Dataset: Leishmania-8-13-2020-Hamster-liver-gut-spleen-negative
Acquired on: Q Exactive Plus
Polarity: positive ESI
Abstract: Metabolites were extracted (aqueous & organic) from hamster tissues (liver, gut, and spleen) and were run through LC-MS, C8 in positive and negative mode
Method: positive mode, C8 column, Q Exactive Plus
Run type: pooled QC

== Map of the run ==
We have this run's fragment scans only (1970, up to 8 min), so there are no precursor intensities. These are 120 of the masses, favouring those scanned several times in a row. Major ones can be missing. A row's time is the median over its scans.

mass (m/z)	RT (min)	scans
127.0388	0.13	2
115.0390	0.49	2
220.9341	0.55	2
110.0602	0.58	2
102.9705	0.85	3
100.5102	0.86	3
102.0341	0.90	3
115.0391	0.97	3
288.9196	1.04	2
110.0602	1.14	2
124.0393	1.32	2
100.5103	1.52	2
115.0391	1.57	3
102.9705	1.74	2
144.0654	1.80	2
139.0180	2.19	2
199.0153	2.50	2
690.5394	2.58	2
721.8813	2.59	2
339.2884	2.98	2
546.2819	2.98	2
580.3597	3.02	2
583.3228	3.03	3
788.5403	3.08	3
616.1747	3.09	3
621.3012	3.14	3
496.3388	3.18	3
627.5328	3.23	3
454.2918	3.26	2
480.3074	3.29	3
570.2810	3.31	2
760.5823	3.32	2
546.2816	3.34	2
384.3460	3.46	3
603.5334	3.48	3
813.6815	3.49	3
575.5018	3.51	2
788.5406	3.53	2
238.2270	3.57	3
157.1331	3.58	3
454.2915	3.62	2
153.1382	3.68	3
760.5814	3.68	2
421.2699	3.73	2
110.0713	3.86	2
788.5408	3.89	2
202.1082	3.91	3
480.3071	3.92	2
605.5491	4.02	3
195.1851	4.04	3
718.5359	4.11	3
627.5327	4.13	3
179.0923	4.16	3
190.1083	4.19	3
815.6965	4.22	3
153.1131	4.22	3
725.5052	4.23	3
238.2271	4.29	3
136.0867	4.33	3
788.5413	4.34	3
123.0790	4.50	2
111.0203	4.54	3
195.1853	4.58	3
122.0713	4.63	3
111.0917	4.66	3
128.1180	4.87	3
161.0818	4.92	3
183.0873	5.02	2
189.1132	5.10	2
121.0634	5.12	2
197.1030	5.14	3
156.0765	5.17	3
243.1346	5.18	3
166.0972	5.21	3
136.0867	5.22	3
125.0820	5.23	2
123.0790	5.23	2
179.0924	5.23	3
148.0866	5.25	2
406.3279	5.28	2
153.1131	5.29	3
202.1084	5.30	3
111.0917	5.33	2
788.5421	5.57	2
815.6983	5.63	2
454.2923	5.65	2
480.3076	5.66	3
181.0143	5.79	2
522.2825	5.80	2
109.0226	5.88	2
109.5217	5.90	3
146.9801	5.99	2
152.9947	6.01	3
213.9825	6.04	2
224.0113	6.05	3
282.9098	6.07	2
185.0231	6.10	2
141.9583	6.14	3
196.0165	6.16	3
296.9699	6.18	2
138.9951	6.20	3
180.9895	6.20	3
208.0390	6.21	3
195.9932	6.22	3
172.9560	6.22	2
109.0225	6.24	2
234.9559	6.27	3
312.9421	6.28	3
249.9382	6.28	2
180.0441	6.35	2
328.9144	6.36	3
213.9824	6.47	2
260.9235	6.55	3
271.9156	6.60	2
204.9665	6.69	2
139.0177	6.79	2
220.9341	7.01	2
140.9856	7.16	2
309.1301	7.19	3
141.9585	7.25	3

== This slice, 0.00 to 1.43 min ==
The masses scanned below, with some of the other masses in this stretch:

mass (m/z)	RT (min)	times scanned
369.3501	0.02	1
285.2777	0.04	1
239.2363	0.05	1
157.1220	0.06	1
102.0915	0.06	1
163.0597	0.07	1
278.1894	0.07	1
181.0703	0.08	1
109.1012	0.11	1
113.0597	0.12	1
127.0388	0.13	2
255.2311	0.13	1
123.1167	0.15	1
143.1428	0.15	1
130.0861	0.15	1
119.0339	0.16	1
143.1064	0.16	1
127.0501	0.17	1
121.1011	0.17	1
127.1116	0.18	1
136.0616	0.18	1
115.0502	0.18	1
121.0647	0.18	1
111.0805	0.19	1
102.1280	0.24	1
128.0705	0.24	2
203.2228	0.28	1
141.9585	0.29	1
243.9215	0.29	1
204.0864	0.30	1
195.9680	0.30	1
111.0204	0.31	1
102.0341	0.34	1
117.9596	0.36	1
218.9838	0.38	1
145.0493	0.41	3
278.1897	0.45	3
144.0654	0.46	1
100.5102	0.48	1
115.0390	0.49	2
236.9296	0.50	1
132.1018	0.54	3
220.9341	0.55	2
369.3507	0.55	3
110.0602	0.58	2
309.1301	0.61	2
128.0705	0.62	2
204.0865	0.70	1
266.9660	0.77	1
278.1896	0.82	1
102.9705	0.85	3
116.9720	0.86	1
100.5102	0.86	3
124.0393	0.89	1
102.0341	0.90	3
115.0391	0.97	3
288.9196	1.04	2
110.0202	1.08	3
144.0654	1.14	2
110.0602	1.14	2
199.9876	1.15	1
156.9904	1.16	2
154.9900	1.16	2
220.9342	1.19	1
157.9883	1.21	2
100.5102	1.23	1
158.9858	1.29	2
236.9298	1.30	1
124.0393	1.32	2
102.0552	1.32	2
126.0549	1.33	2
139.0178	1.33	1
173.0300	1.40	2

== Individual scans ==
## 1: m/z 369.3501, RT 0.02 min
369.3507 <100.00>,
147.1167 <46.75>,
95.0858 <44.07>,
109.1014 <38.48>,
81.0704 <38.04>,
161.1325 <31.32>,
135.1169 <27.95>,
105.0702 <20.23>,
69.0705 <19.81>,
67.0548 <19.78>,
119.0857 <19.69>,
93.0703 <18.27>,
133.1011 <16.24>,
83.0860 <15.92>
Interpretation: Composition C27H45+; not identified further. Confidence 1.00. Class: Steroids and steroid derivatives.
Annotated peaks: 67.0548 C5H7+ | 69.0705 C5H9+ | 81.0704 C6H9+ | 83.0860 C6H11+ | 93.0703 C7H9+ | 95.0858 C7H11+ | 105.0702 C8H9+ | 109.1014 C8H13+ | 119.0857 C9H11+ | 133.1011 C10H13+ | 135.1169 C10H15+ | 147.1167 C11H15+ | 161.1325 C12H17+ | 369.3507 precursor

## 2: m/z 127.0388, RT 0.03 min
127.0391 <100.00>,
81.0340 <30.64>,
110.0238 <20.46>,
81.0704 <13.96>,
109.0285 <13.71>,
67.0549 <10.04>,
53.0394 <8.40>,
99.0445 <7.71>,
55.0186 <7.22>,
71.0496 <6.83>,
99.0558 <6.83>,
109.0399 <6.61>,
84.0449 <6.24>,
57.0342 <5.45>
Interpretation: Composition C6H7O3+; not identified further. Confidence 1.00.
Annotated peaks: 53.0394 C4H5+ loss of C2H2O3 | 55.0186 C3H3O+ loss of C3H4O2 | 57.0342 C3H5O+ loss of C3H2O2 | 71.0496 C4H7O+ loss of C2O2 | 81.0340 C5H5O+ loss of CH2O2 | 99.0445 C5H7O2+ loss of CO | 109.0285 C6H5O2+ loss of H2O | 127.0391 precursor

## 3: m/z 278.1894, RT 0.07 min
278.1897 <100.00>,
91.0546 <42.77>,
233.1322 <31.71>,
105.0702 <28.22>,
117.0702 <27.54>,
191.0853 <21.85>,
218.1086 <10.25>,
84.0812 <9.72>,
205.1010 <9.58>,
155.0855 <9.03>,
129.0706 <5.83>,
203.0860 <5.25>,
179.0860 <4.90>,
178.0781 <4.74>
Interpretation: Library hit: Amitriptyline; C20H23N; [M+H]+; CN(C)CCC=C1c2ccccc2CCc2ccccc21. (Benzenoids / Dibenzocycloheptenes).
Annotated peaks: 84.0812 C5H10N+ loss of C15H14 | 91.0546 C7H7+ benzyl/tropylium | 105.0702 C8H9+ loss of C12H15N | 117.0702 C9H9+ loss of C11H15N | 129.0706 C10H9+ loss of C10H15N | 155.0855 C12H11+ loss of C8H13N | 178.0781 C14H10+• | 179.0860 C14H11+ loss of C6H13N | 191.0853 C15H11+ loss of C5H13N | 205.1010 C16H13+ loss of C4H11N | 218.1086 C17H14+• | 233.1322 C18H17+ loss of C2H7N | 278.1897 precursor

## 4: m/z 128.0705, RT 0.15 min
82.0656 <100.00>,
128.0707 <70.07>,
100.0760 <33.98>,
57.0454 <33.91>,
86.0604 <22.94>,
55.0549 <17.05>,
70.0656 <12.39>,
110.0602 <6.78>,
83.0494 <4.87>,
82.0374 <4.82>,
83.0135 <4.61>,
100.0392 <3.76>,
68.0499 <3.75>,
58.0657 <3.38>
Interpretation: Composition C6H10NO2+; not identified further. Confidence 1.00.
Annotated peaks: 55.0549 C4H7+ loss of C2H3NO2 | 70.0656 C4H8N+ loss of C2H2O2 | 82.0656 C5H8N+ loss of CH2O2 | 83.0135 C4H3O2+ loss of C2H7N | 83.0494 C5H7O+ loss of CH3NO | 86.0604 C4H8NO+ loss of C2H2O | 100.0760 C5H10NO+ loss of CO | 110.0602 C6H8NO+ loss of H2O | 128.0707 precursor

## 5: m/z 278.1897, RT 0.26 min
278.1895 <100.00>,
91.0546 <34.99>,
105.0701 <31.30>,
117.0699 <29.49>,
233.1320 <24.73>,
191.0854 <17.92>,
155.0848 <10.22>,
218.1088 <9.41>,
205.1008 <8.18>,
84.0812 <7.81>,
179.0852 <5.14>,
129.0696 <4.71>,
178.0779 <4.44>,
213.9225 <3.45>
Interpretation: Composition C20H24N+; not identified further. Confidence 1.00. Class: Dibenzocycloheptenes.
Annotated peaks: 84.0812 C5H10N+ loss of C15H14 | 91.0546 C7H7+ loss of C13H17N | 105.0701 C8H9+ loss of C12H15N | 117.0699 C9H9+ loss of C11H15N | 129.0696 C10H9+ loss of C10H15N | 178.0779 C14H10+• | 179.0852 C14H11+ loss of C6H13N | 191.0854 C15H11+ loss of C5H13N | 218.1088 C17H14+• | 278.1895 precursor

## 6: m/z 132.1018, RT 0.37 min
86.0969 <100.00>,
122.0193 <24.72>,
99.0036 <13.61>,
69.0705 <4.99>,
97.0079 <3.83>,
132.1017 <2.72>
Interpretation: Ion C6H14NO2+, likely [M+H]+ of C6H13NO2; structure open. Confidence 0.99. Class: Carboxylic acids and derivatives.
Annotated peaks: 69.0705 C5H9+ loss of CH5NO2 | 86.0969 C5H12N+ loss of CH2O2 | 132.1017 precursor
Possible structures for C6H13NO2 [M+H]+ (probability): Leucine, CC(C)CC(N)C(=O)O, p=0.18 | Isoleucine, CCC(C)C(N)C(=O)O, p=0.13 | Norleucine, CCCCC(N)C(=O)O, p=0.03 | other, p=0.66

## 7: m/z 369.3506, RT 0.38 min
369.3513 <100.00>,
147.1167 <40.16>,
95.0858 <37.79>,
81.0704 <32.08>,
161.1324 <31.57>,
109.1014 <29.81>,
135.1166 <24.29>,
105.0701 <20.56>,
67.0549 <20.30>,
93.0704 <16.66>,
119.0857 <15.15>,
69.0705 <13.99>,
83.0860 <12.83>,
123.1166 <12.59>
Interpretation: Composition C27H45+; not identified further. Confidence 1.00. Class: Steroids and steroid derivatives.
Annotated peaks: 67.0549 C5H7+ | 69.0705 C5H9+ | 81.0704 C6H9+ | 83.0860 C6H11+ | 93.0704 C7H9+ | 95.0858 C7H11+ | 105.0701 C8H9+ | 109.1014 C8H13+ | 119.0857 C9H11+ | 123.1166 C9H15+ | 135.1166 C10H15+ | 147.1167 C11H15+ | 161.1324 C12H17+ | 369.3513 precursor

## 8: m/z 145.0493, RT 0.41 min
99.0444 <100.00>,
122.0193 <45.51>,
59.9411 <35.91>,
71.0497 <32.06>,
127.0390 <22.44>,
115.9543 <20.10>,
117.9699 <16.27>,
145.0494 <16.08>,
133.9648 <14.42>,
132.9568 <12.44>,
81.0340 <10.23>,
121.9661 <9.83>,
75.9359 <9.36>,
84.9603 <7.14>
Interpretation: Composition C6H9O4+; not identified further. Confidence 1.00.
Annotated peaks: 71.0497 C4H7O+ loss of C2H2O3 | 81.0340 C5H5O+ loss of CH2O2 + H2O | 99.0444 C5H7O2+ loss of CH2O2 | 127.0390 C6H7O3+ loss of H2O | 145.0494 precursor

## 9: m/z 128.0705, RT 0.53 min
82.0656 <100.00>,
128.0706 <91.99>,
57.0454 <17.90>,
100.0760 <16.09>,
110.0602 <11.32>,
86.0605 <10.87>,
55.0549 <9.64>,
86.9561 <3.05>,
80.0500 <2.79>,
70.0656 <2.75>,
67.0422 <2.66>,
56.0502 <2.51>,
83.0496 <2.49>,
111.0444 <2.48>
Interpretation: Composition C6H10NO2+; not identified further. Confidence 1.00.
Annotated peaks: 55.0549 C4H7+ loss of C2H3NO2 | 82.0656 C5H8N+ loss of CH2O2 | 86.0605 C4H8NO+ loss of C2H2O | 100.0760 C5H10NO+ loss of CO | 110.0602 C6H8NO+ loss of H2O | 128.0706 precursor

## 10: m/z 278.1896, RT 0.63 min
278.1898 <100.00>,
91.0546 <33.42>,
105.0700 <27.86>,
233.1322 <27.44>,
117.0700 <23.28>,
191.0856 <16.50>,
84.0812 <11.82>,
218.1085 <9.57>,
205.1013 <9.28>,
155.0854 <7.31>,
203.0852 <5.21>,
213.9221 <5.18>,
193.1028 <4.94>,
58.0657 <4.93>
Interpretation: Composition C20H24N+; not identified further. Confidence 1.00. Class: Dibenzocycloheptenes.
Annotated peaks: 58.0657 C3H8N+ | 84.0812 C5H10N+ loss of C15H14 | 91.0546 C7H7+ loss of C13H17N | 105.0700 C8H9+ loss of C12H15N | 117.0700 C9H9+ loss of C11H15N | 155.0854 C12H11+ loss of C8H13N | 191.0856 C15H11+ loss of C5H13N | 205.1013 C16H13+ loss of C4H11N | 233.1322 C18H17+ loss of C2H7N | 278.1898 precursor

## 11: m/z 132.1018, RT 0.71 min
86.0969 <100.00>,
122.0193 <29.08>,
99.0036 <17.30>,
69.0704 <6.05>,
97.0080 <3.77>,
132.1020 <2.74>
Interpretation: Ion C6H14NO2+, likely [M+H]+ of C6H13NO2; structure open. Confidence 0.99. Class: Carboxylic acids and derivatives.
Annotated peaks: 69.0704 C5H9+ loss of CH5NO2 | 86.0969 C5H12N+ loss of CH2O2 | 132.1020 precursor
Possible structures for C6H13NO2 [M+H]+ (probability): Leucine, CC(C)CC(N)C(=O)O, p=0.18 | Isoleucine, CCC(C)C(N)C(=O)O, p=0.13 | Norleucine, CCCCC(N)C(=O)O, p=0.03 | other, p=0.66

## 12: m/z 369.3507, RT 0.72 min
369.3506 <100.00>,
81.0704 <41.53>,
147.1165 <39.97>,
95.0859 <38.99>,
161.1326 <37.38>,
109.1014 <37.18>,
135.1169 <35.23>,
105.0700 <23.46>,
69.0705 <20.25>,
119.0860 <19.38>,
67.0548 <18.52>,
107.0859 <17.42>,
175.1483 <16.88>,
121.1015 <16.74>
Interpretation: Composition C27H45+; not identified further. Confidence 1.00. Class: Steroids and steroid derivatives.
Annotated peaks: 67.0548 C5H7+ | 69.0705 C5H9+ | 81.0704 C6H9+ | 95.0859 C7H11+ | 105.0700 C8H9+ | 107.0859 C8H11+ | 109.1014 C8H13+ | 119.0860 C9H11+ | 121.1015 C9H13+ | 135.1169 C10H15+ | 147.1165 C11H15+ | 161.1326 C12H17+ | 175.1483 C13H19+ loss of C14H26 | 369.3506 precursor
Possible structures (probability): Cholestan-3-One, CC(C)CCCC(C)C1CCC2C3CCC4CC(=O)CCC4(C)C3CCC12C as [M+H-H2O]+, p=0.18 | 5-beta-cholestan-3-beta,6-beta-diol, CC(C)CCCC(C)C1CCC2C3CC(O)C4CC(O)CCC4(C)C3CCC12C as [M+H-2H2O]+, p=0.07 | 5beta-cholestane-3alpha,7alpha-diol, CC(C)CCCC(C)C1CCC2C3C(O)CC4CC(O)CCC4(C)C3CCC12C as [M+H-2H2O]+, p=0.06 | 5alpha-Hydroxycholesterol, CC(C)CCCC(C)C1CCC2C3CCC4(O)CC(O)CCC4(C)C3CCC12C as [M+H-2H2O]+, p=0.06 | CC(C)CCCC(C)C1CCC2C3CCC4CC(O)CC(O)C4(C)C3CCC12C as [M+H-2H2O]+, p=0.05 | other, p=0.58

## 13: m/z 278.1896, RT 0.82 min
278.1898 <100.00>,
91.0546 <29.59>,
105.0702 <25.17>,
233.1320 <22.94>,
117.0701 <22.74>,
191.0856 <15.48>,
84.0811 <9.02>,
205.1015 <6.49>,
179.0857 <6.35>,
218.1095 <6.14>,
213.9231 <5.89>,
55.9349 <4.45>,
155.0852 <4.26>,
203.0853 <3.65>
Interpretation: Composition C20H24N+; not identified further. Confidence 1.00. Class: Dibenzocycloheptenes.
Annotated peaks: 84.0811 C5H10N+ loss of C15H14 | 91.0546 C7H7+ loss of C13H17N | 105.0702 C8H9+ loss of C12H15N | 117.0701 C9H9+ loss of C11H15N | 155.0852 C12H11+ loss of C8H13N | 179.0857 C14H11+ loss of C6H13N | 191.0856 C15H11+ loss of C5H13N | 205.1015 C16H13+ loss of C4H11N | 218.1095 C17H14+• | 278.1898 precursor

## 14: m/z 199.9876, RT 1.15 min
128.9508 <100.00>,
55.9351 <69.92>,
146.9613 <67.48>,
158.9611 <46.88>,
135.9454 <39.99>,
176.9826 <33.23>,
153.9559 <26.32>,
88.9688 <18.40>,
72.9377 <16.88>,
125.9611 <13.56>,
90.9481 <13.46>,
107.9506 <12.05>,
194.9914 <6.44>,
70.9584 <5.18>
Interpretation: Reads as inorganic or metal-containing ion. Confidence 0.80.

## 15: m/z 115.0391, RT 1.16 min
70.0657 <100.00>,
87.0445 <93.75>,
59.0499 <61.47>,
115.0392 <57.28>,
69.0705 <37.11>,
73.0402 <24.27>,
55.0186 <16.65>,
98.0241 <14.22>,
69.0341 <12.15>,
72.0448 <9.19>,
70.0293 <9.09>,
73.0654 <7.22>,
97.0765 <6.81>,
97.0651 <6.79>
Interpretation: Losses from the precursor: CO to 87.0445, CH2O2 to 69.0341, C2H4O2 to 55.0186. Fragments with one fitting formula: 87.0445 C4H7O2+, 73.0402 C2H5N2O+, 70.0293 C3H4NO+, 69.0341 C4H5O+, 59.0499 C3H7O+, 55.0186 C3H3O+.

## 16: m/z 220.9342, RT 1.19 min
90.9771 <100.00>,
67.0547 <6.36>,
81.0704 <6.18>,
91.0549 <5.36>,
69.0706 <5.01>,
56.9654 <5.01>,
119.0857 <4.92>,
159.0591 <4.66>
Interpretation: Not annotated.

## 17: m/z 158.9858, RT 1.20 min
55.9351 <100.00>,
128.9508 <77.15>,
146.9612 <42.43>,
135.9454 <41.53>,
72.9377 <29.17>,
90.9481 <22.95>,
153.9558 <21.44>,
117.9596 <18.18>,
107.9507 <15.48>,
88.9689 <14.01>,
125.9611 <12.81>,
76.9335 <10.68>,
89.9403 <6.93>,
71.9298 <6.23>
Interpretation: Reads as inorganic or metal-containing ion. Confidence 0.80.

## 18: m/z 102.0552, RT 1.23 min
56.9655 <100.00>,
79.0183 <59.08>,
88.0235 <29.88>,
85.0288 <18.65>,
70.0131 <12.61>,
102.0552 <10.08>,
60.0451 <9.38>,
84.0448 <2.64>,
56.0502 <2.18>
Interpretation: Tentative composition C4H8NO2+. Some main peaks are unassigned, so the spectrum may be mixed.

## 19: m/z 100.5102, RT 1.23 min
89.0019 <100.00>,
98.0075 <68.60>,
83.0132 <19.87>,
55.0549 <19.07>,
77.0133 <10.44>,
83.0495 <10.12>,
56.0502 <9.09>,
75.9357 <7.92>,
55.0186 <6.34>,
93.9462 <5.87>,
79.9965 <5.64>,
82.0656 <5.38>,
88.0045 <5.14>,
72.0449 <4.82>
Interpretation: No confident match or formula.

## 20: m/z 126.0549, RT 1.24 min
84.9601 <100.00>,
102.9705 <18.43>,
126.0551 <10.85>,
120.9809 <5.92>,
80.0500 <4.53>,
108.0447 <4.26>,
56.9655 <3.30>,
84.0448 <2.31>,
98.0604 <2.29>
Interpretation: Composition C6H8NO2+; not identified further. Some main peaks are unassigned, so the spectrum may be mixed.

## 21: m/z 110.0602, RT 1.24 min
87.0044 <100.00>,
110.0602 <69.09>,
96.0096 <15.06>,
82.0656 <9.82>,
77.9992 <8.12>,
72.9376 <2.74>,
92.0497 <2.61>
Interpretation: Tentative composition C6H8NO+. Some main peaks are unassigned, so the spectrum may be mixed.

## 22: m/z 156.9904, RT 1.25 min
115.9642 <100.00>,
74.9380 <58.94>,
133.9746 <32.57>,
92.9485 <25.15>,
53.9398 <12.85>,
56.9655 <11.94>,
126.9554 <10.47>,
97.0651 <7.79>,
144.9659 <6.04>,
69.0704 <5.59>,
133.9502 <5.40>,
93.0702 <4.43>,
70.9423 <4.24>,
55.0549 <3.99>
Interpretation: Reads as inorganic or metal-containing ion. Confidence 0.80.

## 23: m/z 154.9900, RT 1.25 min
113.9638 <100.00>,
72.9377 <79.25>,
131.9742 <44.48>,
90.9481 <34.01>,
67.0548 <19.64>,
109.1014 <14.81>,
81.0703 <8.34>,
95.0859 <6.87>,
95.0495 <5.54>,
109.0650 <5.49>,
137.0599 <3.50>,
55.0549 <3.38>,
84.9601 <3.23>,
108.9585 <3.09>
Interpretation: Reads as inorganic or metal-containing ion. Confidence 0.80.

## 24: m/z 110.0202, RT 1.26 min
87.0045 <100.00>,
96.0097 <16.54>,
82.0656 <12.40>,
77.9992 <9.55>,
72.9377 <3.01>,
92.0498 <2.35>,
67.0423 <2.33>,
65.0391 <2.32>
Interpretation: Reads as inorganic or metal-containing ion. A better scan would help confirm this. Confidence 0.90.

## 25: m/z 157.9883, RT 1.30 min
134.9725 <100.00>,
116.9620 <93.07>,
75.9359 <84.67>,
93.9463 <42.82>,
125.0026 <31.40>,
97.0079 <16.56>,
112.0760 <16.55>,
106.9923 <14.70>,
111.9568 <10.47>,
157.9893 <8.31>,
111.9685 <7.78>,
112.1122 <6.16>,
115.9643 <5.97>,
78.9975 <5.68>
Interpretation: Unassigned.

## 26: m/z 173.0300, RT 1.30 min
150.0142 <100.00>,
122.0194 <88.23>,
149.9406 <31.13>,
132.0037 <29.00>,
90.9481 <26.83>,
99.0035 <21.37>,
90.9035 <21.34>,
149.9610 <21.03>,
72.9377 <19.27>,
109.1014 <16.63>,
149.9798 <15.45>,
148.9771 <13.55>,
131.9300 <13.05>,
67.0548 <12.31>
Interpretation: Reads as inorganic or metal-containing ion. A better scan would help confirm this. Confidence 0.78.

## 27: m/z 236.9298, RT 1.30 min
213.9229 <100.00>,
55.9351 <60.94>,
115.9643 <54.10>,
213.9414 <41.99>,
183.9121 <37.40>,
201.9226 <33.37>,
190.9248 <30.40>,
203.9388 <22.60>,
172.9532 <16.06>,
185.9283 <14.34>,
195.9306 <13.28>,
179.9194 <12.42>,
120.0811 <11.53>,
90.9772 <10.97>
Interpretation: Reads as inorganic or metal-containing ion. Confidence 0.80.

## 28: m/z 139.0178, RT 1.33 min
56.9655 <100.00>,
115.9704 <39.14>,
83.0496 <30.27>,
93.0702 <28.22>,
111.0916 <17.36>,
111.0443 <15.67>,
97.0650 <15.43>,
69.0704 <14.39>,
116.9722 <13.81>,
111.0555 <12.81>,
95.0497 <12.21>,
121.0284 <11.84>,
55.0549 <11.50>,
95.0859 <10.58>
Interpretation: Fragments with one fitting formula: 55.0549 C4H7+.

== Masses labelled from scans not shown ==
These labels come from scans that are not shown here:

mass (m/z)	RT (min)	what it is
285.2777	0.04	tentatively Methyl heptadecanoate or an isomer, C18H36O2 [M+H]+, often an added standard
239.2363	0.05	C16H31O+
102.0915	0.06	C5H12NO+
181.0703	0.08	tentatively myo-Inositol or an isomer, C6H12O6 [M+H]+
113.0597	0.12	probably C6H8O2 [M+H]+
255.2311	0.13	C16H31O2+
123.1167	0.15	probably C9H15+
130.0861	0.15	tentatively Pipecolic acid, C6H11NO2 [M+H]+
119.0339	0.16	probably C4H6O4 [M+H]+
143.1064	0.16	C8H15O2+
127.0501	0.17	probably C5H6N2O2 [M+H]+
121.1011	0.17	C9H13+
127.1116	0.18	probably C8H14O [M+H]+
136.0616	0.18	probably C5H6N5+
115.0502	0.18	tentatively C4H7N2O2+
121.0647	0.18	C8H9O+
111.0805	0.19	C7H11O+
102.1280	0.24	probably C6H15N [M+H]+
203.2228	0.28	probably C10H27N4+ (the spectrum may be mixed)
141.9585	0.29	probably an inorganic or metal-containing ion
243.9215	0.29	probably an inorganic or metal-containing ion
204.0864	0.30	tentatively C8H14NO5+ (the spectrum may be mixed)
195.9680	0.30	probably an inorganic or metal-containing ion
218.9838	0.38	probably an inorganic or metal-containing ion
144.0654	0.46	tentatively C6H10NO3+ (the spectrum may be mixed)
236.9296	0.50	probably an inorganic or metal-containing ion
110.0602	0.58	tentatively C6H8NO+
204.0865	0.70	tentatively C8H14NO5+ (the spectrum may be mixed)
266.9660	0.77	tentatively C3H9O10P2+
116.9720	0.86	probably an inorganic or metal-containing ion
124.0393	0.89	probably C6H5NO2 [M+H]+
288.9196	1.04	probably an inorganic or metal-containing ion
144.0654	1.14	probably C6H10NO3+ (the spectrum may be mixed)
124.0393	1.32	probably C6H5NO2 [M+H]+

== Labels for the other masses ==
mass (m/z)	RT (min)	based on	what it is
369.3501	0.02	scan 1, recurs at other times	C27H45+ (perhaps background, or a peak's tail)
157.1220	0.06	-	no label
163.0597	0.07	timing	probably [M+H-H2O]+ of the molecule that gives 181.0703 (tentatively myo-Inositol or an isomer)
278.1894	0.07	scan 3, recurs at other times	putatively Amitriptyline, C20H23N [M+H]+ (perhaps background, or a peak's tail)
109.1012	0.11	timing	probably [M+H-H2O]+ of the molecule that gives 127.1116 (C8H14O)
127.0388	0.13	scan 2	C6H7O3+
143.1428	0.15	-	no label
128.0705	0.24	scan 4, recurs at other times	C6H10NO2+ (perhaps background, or a peak's tail)
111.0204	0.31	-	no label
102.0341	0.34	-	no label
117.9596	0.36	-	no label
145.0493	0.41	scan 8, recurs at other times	C6H9O4+ (perhaps background, or a peak's tail)
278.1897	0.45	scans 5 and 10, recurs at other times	C20H24N+ (perhaps background, or a peak's tail)
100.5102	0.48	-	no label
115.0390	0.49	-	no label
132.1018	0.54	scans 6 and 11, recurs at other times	probably C6H13NO2 [M+H]+ (perhaps background, or a peak's tail)
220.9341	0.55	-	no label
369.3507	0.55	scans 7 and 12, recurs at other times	C27H45+ (perhaps background, or a peak's tail)
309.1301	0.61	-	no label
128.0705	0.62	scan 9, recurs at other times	C6H10NO2+ (perhaps background, or a peak's tail)
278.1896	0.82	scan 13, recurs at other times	C20H24N+ (perhaps background, or a peak's tail)
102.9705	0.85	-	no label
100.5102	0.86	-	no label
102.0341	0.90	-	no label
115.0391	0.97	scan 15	no label
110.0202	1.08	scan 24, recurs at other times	probably an inorganic or metal-containing ion (perhaps background, or a peak's tail)
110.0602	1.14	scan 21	tentatively C6H8NO+ (the spectrum may be mixed)
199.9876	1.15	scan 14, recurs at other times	probably an inorganic or metal-containing ion (perhaps background, or a peak's tail)
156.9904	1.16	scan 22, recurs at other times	probably an inorganic or metal-containing ion (perhaps background, or a peak's tail)
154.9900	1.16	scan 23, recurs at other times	probably an inorganic or metal-containing ion (perhaps background, or a peak's tail)
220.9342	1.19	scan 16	no label
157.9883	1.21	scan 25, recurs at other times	no label (perhaps background, or a peak's tail)
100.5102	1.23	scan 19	no label
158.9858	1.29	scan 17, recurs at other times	probably an inorganic or metal-containing ion (perhaps background, or a peak's tail)
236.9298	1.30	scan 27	probably an inorganic or metal-containing ion
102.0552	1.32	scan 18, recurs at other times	tentatively C4H8NO2+ (the spectrum may be mixed) (perhaps background, or a peak's tail)
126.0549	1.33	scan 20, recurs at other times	probably C6H8NO2+ (the spectrum may be mixed) (perhaps background, or a peak's tail)
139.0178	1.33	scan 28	no label
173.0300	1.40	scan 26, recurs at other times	probably an inorganic or metal-containing ion (perhaps background, or a peak's tail)

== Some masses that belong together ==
- At 0.08 min, 2 masses probably come from one molecule, tentatively myo-Inositol or an isomer (C6H12O6): 181.0703 [M+H]+ and 163.0597 [M+H-H2O]+.
- At 0.18 min, 2 masses probably come from one molecule, C8H14O: 127.1116 [M+H]+ and 109.1012 [M+H-H2O]+.